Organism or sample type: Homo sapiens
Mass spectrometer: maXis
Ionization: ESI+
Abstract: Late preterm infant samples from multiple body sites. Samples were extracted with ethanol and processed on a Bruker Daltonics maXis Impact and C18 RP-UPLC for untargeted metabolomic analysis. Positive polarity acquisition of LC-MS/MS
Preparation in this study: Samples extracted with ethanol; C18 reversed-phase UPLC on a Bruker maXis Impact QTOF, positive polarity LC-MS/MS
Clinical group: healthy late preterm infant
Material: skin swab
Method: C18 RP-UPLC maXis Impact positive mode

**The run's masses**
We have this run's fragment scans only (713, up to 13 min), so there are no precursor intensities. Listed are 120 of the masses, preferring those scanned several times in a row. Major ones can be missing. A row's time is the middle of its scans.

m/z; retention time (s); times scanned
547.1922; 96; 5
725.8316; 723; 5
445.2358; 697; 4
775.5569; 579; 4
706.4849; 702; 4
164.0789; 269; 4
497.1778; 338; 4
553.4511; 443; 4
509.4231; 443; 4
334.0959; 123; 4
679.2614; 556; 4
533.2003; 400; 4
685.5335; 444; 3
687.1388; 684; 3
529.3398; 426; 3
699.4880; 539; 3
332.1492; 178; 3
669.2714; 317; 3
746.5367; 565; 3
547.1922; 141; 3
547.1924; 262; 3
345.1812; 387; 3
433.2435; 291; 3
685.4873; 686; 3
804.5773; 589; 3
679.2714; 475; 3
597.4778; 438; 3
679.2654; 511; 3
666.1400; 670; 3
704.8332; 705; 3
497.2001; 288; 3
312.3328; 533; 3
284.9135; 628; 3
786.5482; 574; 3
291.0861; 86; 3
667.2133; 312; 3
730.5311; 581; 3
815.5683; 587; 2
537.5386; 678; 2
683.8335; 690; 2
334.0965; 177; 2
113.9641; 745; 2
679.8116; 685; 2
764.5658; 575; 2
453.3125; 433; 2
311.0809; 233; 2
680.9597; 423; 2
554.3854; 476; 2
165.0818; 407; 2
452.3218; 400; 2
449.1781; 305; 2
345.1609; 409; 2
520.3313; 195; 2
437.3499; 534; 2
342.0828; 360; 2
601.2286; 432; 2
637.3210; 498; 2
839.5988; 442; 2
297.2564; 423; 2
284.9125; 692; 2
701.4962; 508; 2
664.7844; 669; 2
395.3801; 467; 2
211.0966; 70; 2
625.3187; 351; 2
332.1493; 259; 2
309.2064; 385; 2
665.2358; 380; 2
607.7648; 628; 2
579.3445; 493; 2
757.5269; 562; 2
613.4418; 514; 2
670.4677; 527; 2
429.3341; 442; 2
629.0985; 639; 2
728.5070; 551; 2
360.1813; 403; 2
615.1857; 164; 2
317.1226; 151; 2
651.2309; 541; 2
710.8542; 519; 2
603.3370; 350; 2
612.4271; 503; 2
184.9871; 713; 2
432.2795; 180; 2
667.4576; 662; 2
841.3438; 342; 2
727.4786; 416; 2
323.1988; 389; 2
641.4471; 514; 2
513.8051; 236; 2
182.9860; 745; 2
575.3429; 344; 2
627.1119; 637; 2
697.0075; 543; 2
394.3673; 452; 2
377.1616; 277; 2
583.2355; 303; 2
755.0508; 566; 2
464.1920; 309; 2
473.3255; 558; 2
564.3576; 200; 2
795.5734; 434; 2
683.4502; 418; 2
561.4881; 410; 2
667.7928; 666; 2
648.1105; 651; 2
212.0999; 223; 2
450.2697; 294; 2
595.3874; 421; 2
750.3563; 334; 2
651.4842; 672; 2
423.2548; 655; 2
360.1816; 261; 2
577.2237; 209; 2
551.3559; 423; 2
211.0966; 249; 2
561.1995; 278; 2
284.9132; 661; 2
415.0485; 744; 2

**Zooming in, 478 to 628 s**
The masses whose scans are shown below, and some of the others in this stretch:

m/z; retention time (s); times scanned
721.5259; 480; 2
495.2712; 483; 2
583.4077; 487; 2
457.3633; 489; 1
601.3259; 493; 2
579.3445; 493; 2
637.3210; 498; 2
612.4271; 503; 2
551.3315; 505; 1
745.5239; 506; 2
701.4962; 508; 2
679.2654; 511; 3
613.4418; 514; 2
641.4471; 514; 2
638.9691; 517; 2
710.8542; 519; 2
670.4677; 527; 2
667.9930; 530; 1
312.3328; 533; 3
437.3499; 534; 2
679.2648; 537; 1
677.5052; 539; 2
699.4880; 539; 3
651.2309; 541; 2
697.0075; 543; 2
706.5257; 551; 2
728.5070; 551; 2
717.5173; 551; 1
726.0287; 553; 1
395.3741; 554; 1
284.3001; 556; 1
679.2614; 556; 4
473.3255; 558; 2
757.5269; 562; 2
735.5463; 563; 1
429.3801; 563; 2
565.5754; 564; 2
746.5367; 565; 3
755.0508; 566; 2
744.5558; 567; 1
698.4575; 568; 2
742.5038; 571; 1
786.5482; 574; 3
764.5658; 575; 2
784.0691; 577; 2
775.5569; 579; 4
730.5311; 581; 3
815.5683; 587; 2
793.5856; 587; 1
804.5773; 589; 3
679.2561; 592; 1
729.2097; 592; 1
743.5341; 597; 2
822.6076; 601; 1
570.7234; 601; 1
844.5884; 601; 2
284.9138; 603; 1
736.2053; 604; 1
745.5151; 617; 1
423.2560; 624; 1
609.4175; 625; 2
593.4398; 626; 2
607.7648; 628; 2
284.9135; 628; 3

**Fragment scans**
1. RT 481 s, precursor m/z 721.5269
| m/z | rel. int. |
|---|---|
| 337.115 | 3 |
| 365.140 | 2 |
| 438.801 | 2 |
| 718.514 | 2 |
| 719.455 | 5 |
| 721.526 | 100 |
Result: Tentative composition C40H74NaO9+. Another ion of the same compound would help confirm this.

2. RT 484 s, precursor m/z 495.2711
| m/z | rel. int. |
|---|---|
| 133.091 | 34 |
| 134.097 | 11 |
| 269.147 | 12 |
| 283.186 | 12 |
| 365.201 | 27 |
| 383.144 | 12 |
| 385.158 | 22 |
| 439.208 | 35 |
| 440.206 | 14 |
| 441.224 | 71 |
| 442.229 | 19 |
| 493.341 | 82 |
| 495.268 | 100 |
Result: Ion C30H40O4P+, likely [M+H]+ of C30H39O4P; structure open. A better scan would help confirm this.
Peak assignments: 495.268: C30H40O4P+ precursor; 441.224: C26H34O4P+ (loss of C4H6); 439.208: C26H32O4P+ (loss of C4H8); 385.158: C22H26O4P+ (loss of C8H14); 383.144: C22H24O4P+ (loss of C8H16)
Chance of each structure for C30H39O4P [M+H]+: tris(4-tert-butylphenyl) phosphate, CC(C)(C)c1ccc(OP(=O)(Oc2ccc(C(C)(C)C)cc2)Oc2ccc(C(C)(C)C)cc2)cc1, p=33%; tris[4-(2-methylpropyl)phenyl] phosphate, CC(C)Cc1ccc(OP(=O)(Oc2ccc(CC(C)C)cc2)Oc2ccc(CC(C)C)cc2)cc1, p=10%; none of these, p=57%

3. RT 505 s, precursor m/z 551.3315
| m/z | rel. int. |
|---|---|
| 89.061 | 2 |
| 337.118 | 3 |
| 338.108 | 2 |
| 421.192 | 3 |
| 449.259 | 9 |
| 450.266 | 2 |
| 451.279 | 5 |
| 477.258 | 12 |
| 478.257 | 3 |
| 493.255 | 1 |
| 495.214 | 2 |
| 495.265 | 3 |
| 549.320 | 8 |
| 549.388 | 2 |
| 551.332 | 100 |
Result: Ion C33H44FN2O4+, likely [M+H]+ of C33H43FN2O4; structure open. A better scan would help confirm this.
Peak assignments: 551.332: C33H44FN2O4+ precursor; 495.265: C29H36FN2O4+ (loss of C4H8); 493.255: C29H34FN2O4+ (loss of C4H10); 477.258: C29H34FN2O3+ (loss of C4H10O); 450.266: C28H36NO4+ (loss of C5H8FN); 421.192: C25H26FN2O3+ (loss of C8H18O); 337.118: C19H17N2O4+
Chance of each structure for C33H43FN2O4 [M+H]+: Cc1nc2c(cc(C3CCC(C)(C)CC3)n2C)c(-c2cc(F)c3c(c2C)CCCO3)c1C(OC(C)(C)C)C(=O)O, p=27%; none of these, p=73%

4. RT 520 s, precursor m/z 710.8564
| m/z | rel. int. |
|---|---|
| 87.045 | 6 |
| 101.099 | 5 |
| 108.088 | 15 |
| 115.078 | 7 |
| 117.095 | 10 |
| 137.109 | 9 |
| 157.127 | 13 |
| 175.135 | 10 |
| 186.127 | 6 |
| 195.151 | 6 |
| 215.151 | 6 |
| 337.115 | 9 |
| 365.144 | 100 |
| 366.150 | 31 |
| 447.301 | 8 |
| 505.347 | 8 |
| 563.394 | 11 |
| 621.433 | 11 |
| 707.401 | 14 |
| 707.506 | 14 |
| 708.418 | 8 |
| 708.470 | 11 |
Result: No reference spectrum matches. Formula: undetermined. By mass alone: 137.109 C8H13N2+, 87.045 C4H7O2+.

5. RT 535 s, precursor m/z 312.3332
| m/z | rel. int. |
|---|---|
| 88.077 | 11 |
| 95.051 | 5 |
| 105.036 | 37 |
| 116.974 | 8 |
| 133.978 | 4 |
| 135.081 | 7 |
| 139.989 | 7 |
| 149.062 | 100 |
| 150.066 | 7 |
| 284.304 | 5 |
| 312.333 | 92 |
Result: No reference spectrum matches. Formula: undetermined. By mass alone: 95.051 C6H7O+, 88.077 C4H10NO+.

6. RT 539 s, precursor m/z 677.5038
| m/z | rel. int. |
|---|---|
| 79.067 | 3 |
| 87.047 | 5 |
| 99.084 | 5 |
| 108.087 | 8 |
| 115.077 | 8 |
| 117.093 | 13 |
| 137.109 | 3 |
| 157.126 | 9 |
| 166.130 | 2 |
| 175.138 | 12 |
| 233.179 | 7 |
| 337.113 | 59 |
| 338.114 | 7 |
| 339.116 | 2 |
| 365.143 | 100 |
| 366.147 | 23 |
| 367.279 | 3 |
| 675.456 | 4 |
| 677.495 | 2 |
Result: Tentative composition C37H70N2NaO7+. A better scan would help confirm this.

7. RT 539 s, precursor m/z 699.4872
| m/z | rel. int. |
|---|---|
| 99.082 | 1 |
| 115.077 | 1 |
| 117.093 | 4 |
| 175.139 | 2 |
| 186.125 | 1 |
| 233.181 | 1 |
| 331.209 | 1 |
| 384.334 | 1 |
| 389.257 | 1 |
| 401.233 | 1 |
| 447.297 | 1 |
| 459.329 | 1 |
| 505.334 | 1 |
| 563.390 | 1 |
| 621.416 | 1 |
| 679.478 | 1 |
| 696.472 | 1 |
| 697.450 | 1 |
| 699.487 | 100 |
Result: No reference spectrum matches. Formula: undetermined. Losses from the precursor: HF to 679.478. By mass alone: 117.093 C6H13O2+, 115.077 C6H11O2+.

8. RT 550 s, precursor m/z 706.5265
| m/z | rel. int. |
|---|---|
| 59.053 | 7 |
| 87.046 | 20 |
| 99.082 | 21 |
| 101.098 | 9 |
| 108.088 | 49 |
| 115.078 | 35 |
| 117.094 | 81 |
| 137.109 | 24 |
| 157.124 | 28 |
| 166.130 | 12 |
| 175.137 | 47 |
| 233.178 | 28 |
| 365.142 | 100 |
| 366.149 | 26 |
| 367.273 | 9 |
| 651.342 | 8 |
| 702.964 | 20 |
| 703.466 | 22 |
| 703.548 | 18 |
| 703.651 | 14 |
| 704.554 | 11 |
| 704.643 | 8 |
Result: Tentative composition C41H73NO6P+. Another ion of the same compound would help confirm this. Much of the strong signal is not assigned to this ion.

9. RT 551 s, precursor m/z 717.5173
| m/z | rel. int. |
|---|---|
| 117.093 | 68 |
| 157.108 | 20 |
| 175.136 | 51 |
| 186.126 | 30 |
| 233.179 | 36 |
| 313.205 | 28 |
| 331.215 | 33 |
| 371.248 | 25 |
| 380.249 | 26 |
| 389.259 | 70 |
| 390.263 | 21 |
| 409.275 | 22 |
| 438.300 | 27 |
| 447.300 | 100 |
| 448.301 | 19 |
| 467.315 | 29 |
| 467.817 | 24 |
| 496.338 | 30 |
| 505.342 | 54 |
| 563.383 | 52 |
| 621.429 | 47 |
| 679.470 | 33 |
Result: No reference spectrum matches. Formula: undetermined. By mass alone: 117.093 C6H13O2+.

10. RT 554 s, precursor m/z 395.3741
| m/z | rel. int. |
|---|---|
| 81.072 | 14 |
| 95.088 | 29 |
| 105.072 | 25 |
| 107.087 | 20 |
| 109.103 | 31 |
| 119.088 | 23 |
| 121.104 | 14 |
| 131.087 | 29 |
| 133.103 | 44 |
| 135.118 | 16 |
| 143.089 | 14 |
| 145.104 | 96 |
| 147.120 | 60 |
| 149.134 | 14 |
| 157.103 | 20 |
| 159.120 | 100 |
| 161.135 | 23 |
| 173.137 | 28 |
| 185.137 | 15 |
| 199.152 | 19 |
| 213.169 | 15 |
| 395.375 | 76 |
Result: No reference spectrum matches. Formula: undetermined. By mass alone: 149.134 C11H17+, 135.118 C10H15+, 107.087 C8H11+, 95.088 C7H11+.

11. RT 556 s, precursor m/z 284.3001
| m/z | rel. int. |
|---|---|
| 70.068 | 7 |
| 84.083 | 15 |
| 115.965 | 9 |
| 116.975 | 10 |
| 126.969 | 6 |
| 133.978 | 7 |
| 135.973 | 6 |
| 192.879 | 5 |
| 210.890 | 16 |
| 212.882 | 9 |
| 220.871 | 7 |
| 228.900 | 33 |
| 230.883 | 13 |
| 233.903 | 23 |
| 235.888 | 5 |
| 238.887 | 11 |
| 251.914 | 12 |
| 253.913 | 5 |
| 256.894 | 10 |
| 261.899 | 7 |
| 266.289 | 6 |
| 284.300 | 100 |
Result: Reads as inorganic or metal-containing ion. A better scan would help confirm this.

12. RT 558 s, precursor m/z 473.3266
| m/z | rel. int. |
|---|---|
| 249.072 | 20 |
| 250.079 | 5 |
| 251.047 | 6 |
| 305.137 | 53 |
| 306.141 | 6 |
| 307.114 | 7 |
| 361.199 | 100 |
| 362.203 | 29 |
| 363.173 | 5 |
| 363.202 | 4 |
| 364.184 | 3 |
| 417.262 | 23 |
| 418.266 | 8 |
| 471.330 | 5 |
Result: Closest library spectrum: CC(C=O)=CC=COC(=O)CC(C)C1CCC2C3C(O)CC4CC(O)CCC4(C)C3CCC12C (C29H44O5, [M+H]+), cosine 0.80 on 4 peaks; too weak to name it. Formula: undetermined. Losses from the precursor: C4H8 to 417.262.

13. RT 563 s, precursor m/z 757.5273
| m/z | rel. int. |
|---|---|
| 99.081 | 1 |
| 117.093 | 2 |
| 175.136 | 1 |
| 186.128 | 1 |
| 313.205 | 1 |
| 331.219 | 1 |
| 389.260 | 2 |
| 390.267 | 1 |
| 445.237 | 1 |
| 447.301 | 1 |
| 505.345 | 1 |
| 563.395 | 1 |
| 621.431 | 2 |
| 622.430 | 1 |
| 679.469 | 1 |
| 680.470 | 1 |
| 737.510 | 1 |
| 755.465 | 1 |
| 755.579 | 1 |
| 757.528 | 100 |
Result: Tentative composition C42H75N2NaO6P+. Another ion of the same compound would help confirm this.
Peak assignments: 757.528: C42H75N2NaO6P+ precursor; 186.128: C13H16N+; 117.093: C6H13O2+; 99.081: C6H11O+

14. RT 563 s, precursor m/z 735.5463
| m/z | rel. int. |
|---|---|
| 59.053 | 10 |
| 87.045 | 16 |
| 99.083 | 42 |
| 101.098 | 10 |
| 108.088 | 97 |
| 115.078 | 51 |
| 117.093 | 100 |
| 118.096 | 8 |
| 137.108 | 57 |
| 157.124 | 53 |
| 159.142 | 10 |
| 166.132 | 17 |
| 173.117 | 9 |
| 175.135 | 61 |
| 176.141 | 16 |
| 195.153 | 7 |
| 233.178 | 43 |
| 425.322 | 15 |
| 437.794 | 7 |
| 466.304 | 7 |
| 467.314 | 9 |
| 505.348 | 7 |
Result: Tentative composition C42H76N2O6P+. A better scan would help confirm this.
Peak assignments: 173.117: C9H17O3+; 157.124: C9H17O2+; 117.093: C6H13O2+; 101.098: C6H13O+; 99.083: C6H11O+; 87.045: C4H7O2+

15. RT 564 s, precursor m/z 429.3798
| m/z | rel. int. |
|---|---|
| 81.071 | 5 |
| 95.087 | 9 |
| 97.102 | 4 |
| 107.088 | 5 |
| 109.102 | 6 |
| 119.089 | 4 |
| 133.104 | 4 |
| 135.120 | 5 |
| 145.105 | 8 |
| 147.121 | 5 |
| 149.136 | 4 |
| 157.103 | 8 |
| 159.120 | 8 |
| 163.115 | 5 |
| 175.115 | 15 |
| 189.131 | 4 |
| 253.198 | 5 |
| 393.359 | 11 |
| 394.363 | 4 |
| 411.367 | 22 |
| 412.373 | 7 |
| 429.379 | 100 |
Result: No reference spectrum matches. Formula: undetermined. Losses from the precursor: H2O to 411.367, 2 H2O to 393.359. By mass alone: 107.088 C8H11+, 97.102 C7H13+, 95.087 C7H11+, 81.071 C6H9+.

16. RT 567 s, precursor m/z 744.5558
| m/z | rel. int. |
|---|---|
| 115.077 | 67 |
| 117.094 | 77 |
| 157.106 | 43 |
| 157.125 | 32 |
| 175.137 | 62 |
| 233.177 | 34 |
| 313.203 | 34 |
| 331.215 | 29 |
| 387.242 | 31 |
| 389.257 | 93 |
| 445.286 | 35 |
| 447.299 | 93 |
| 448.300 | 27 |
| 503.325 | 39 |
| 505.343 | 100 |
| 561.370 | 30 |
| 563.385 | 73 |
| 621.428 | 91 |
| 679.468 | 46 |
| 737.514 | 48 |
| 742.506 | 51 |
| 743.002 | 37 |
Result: Tentative composition C41H79NO8P+. A better scan would help confirm this. Much of the strong signal is not assigned to this ion.

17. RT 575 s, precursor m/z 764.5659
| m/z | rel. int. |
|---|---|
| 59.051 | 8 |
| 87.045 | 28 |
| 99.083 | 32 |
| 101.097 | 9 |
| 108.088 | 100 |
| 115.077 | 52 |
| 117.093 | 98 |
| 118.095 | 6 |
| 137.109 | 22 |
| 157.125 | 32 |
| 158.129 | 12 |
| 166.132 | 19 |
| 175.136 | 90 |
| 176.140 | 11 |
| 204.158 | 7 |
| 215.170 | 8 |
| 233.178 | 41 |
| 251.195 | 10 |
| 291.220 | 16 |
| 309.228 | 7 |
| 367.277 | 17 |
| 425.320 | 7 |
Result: Tentative composition C44H79NO7P+. A better scan would help confirm this.
Peak assignments: 425.320: C25H46O3P+; 204.158: C10H22NO3+; 117.093: C6H13O2+; 115.077: C6H11O2+; 101.097: C6H13O+; 99.083: C6H11O+; 87.045: C4H7O2+; 59.051: C3H7O+

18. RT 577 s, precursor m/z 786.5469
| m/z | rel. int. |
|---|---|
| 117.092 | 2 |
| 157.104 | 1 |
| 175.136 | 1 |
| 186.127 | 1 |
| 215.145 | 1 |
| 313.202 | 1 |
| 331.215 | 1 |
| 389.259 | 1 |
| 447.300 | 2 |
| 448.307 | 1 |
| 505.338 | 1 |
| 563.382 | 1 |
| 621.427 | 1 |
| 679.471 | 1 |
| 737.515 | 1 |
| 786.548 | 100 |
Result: Likely the lipid PC O-36:6 (C44H78NO7P, [M+Na]+). Another ion of the same compound would help confirm this.
Peak assignments: 786.548: C44H78NNaO7P+ precursor; 215.145: C15H19O+; 117.092: C6H13O2+

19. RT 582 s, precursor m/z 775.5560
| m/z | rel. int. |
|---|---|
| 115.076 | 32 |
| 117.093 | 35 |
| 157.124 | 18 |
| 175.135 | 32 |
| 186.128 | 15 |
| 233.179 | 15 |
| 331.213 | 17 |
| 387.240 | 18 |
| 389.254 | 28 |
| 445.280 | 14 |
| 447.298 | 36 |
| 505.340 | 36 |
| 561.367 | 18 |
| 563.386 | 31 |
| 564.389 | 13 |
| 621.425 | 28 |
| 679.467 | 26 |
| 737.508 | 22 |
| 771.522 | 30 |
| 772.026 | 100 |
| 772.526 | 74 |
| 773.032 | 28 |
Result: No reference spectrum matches. Formula: undetermined.

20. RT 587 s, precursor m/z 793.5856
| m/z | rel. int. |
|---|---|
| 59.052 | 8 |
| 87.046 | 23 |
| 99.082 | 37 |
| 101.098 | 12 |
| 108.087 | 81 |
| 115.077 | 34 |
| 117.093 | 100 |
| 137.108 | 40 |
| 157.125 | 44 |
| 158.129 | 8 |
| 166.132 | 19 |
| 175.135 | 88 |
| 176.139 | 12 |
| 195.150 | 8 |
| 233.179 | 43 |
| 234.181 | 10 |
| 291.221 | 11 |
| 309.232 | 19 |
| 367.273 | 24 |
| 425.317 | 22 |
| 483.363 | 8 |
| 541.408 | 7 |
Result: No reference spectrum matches. Formula: undetermined. By mass alone: 117.093 C6H13O2+, 99.082 C6H11O+, 87.046 C4H7O2+.

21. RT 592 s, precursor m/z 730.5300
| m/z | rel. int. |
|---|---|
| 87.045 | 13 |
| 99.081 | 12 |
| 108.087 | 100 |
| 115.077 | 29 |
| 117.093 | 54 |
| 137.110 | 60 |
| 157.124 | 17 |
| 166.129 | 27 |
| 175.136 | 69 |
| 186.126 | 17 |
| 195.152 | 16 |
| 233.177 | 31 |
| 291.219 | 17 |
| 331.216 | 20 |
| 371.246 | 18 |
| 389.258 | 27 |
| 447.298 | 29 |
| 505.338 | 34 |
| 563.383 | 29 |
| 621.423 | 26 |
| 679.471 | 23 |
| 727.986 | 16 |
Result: Tentative composition C40H77NO8P+. A better scan would help confirm this.

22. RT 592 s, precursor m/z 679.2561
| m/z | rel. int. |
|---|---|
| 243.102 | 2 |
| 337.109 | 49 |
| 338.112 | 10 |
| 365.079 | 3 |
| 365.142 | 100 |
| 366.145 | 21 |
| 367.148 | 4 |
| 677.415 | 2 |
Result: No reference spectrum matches. Formula candidates: C33H43O15+, score 0.16.

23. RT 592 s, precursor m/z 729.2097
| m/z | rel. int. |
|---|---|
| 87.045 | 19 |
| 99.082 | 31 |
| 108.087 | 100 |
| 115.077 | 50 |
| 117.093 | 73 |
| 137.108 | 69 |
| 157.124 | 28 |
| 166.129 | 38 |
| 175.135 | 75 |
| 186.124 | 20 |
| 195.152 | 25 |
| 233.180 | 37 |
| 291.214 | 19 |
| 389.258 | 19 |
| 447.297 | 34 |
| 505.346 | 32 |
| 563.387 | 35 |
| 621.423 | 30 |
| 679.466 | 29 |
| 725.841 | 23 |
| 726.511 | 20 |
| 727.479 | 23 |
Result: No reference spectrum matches. Formula: undetermined. By mass alone: 117.093 C6H13O2+, 115.077 C6H11O2+, 87.045 C4H7O2+.

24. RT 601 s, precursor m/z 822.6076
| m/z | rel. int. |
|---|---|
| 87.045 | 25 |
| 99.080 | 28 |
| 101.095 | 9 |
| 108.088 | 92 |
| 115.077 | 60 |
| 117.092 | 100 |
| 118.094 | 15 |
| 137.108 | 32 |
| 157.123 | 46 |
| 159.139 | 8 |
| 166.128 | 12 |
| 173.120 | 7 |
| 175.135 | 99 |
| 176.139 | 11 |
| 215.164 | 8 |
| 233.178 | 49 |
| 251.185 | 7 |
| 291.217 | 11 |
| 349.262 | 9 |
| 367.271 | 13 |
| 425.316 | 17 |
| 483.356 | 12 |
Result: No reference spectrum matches. Formula: undetermined. By mass alone: 137.108 C8H13N2+, 87.045 C4H7O2+.

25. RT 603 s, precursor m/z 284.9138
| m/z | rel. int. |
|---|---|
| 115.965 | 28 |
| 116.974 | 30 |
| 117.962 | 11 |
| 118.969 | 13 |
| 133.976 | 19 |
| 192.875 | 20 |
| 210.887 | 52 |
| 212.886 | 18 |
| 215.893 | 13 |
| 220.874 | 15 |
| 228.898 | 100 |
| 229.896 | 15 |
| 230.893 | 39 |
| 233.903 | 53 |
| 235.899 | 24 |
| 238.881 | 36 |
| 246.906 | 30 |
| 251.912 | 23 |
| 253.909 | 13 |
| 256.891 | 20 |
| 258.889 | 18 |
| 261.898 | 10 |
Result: Reads as inorganic or metal-containing ion.

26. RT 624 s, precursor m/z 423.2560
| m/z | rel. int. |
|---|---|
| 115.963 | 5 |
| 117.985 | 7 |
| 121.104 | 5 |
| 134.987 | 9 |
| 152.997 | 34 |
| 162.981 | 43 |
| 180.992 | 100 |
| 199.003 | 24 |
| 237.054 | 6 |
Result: Ion C20H40O7P+, likely [M+H]+ of C20H39O7P; structure open. A better scan would help confirm this.
Peak assignments: 237.054: C8H14O6P+ (loss of C12H26O); 180.992: C4H6O6P+; 162.981: C4H4O5P+
Chance of each structure for C20H39O7P [M+H]+: dibutyl 2-dibutoxyphosphorylbutanedioate, CCCCOC(=O)CC(C(=O)OCCCC)P(=O)(OCCCC)OCCCC, p=26%; (1,4-dioctoxy-1,4-dioxobutan-2-yl)phosphonic acid, CCCCCCCCOC(=O)CC(C(=O)OCCCCCCCC)P(=O)(O)O, p=10%; none of these, p=64%

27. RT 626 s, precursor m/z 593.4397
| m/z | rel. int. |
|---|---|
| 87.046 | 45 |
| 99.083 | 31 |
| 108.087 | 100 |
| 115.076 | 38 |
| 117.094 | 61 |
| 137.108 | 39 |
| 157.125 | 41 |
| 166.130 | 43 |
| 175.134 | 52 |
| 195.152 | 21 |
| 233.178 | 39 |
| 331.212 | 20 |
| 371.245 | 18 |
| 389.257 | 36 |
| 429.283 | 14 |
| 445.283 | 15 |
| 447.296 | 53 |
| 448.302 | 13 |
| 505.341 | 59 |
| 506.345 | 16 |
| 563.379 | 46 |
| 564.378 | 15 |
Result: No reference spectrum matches. Formula: undetermined. By mass alone: 137.108 C8H13N2+, 87.046 C4H7O2+.

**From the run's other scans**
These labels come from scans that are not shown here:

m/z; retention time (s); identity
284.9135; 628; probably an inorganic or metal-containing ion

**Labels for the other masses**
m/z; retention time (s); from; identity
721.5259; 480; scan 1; tentatively C40H74NaO9+
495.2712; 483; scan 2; probably C30H39O4P [M+H]+
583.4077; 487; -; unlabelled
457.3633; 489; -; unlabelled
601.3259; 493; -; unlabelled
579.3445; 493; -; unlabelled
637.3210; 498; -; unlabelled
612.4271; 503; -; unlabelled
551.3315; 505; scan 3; probably C33H43FN2O4 [M+H]+
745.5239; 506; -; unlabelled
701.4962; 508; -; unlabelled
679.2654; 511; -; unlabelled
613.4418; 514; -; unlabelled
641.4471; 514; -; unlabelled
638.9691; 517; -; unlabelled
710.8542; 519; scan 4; unlabelled
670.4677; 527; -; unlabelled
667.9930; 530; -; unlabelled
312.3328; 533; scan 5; unlabelled
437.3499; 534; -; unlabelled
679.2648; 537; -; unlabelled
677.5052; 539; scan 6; tentatively C37H70N2NaO7+
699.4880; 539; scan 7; unlabelled
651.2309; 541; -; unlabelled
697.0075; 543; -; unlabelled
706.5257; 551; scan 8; tentatively C41H73NO6P+ (the spectrum may be mixed)
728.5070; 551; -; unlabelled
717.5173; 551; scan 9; unlabelled
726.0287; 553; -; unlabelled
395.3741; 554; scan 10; unlabelled
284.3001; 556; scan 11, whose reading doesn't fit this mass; unlabelled
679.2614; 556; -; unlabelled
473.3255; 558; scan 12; unlabelled
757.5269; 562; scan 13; tentatively C42H75N2NaO6P+
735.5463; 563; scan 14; tentatively C42H76N2O6P+
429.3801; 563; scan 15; unlabelled
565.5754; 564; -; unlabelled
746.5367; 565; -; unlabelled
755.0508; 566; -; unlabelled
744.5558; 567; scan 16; tentatively C41H79NO8P+ (the spectrum may be mixed)
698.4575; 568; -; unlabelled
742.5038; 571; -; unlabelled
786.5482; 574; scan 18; likely PC O-36:6, C44H78NO7P [M+Na]+
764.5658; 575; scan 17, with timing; probably [M+H]+ of the molecule that gives 786.5482 (likely PC O-36:6)
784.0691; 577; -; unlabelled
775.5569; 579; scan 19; unlabelled
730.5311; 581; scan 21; tentatively C40H77NO8P+
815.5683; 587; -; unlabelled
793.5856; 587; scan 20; unlabelled
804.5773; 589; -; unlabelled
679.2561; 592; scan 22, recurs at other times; unlabelled (perhaps background, or a peak's tail)
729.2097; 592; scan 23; unlabelled
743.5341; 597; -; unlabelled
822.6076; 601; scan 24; unlabelled
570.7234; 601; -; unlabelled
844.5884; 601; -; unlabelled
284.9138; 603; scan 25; probably an inorganic or metal-containing ion
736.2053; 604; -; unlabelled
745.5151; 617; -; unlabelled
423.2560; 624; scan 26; probably C20H39O7P [M+H]+
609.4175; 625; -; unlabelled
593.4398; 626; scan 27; unlabelled
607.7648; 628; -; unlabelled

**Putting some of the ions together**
- At 574 s, 2 masses probably come from one molecule, likely PC O-36:6 (C44H78NO7P): 786.5482 [M+Na]+ and 764.5658 [M+H]+.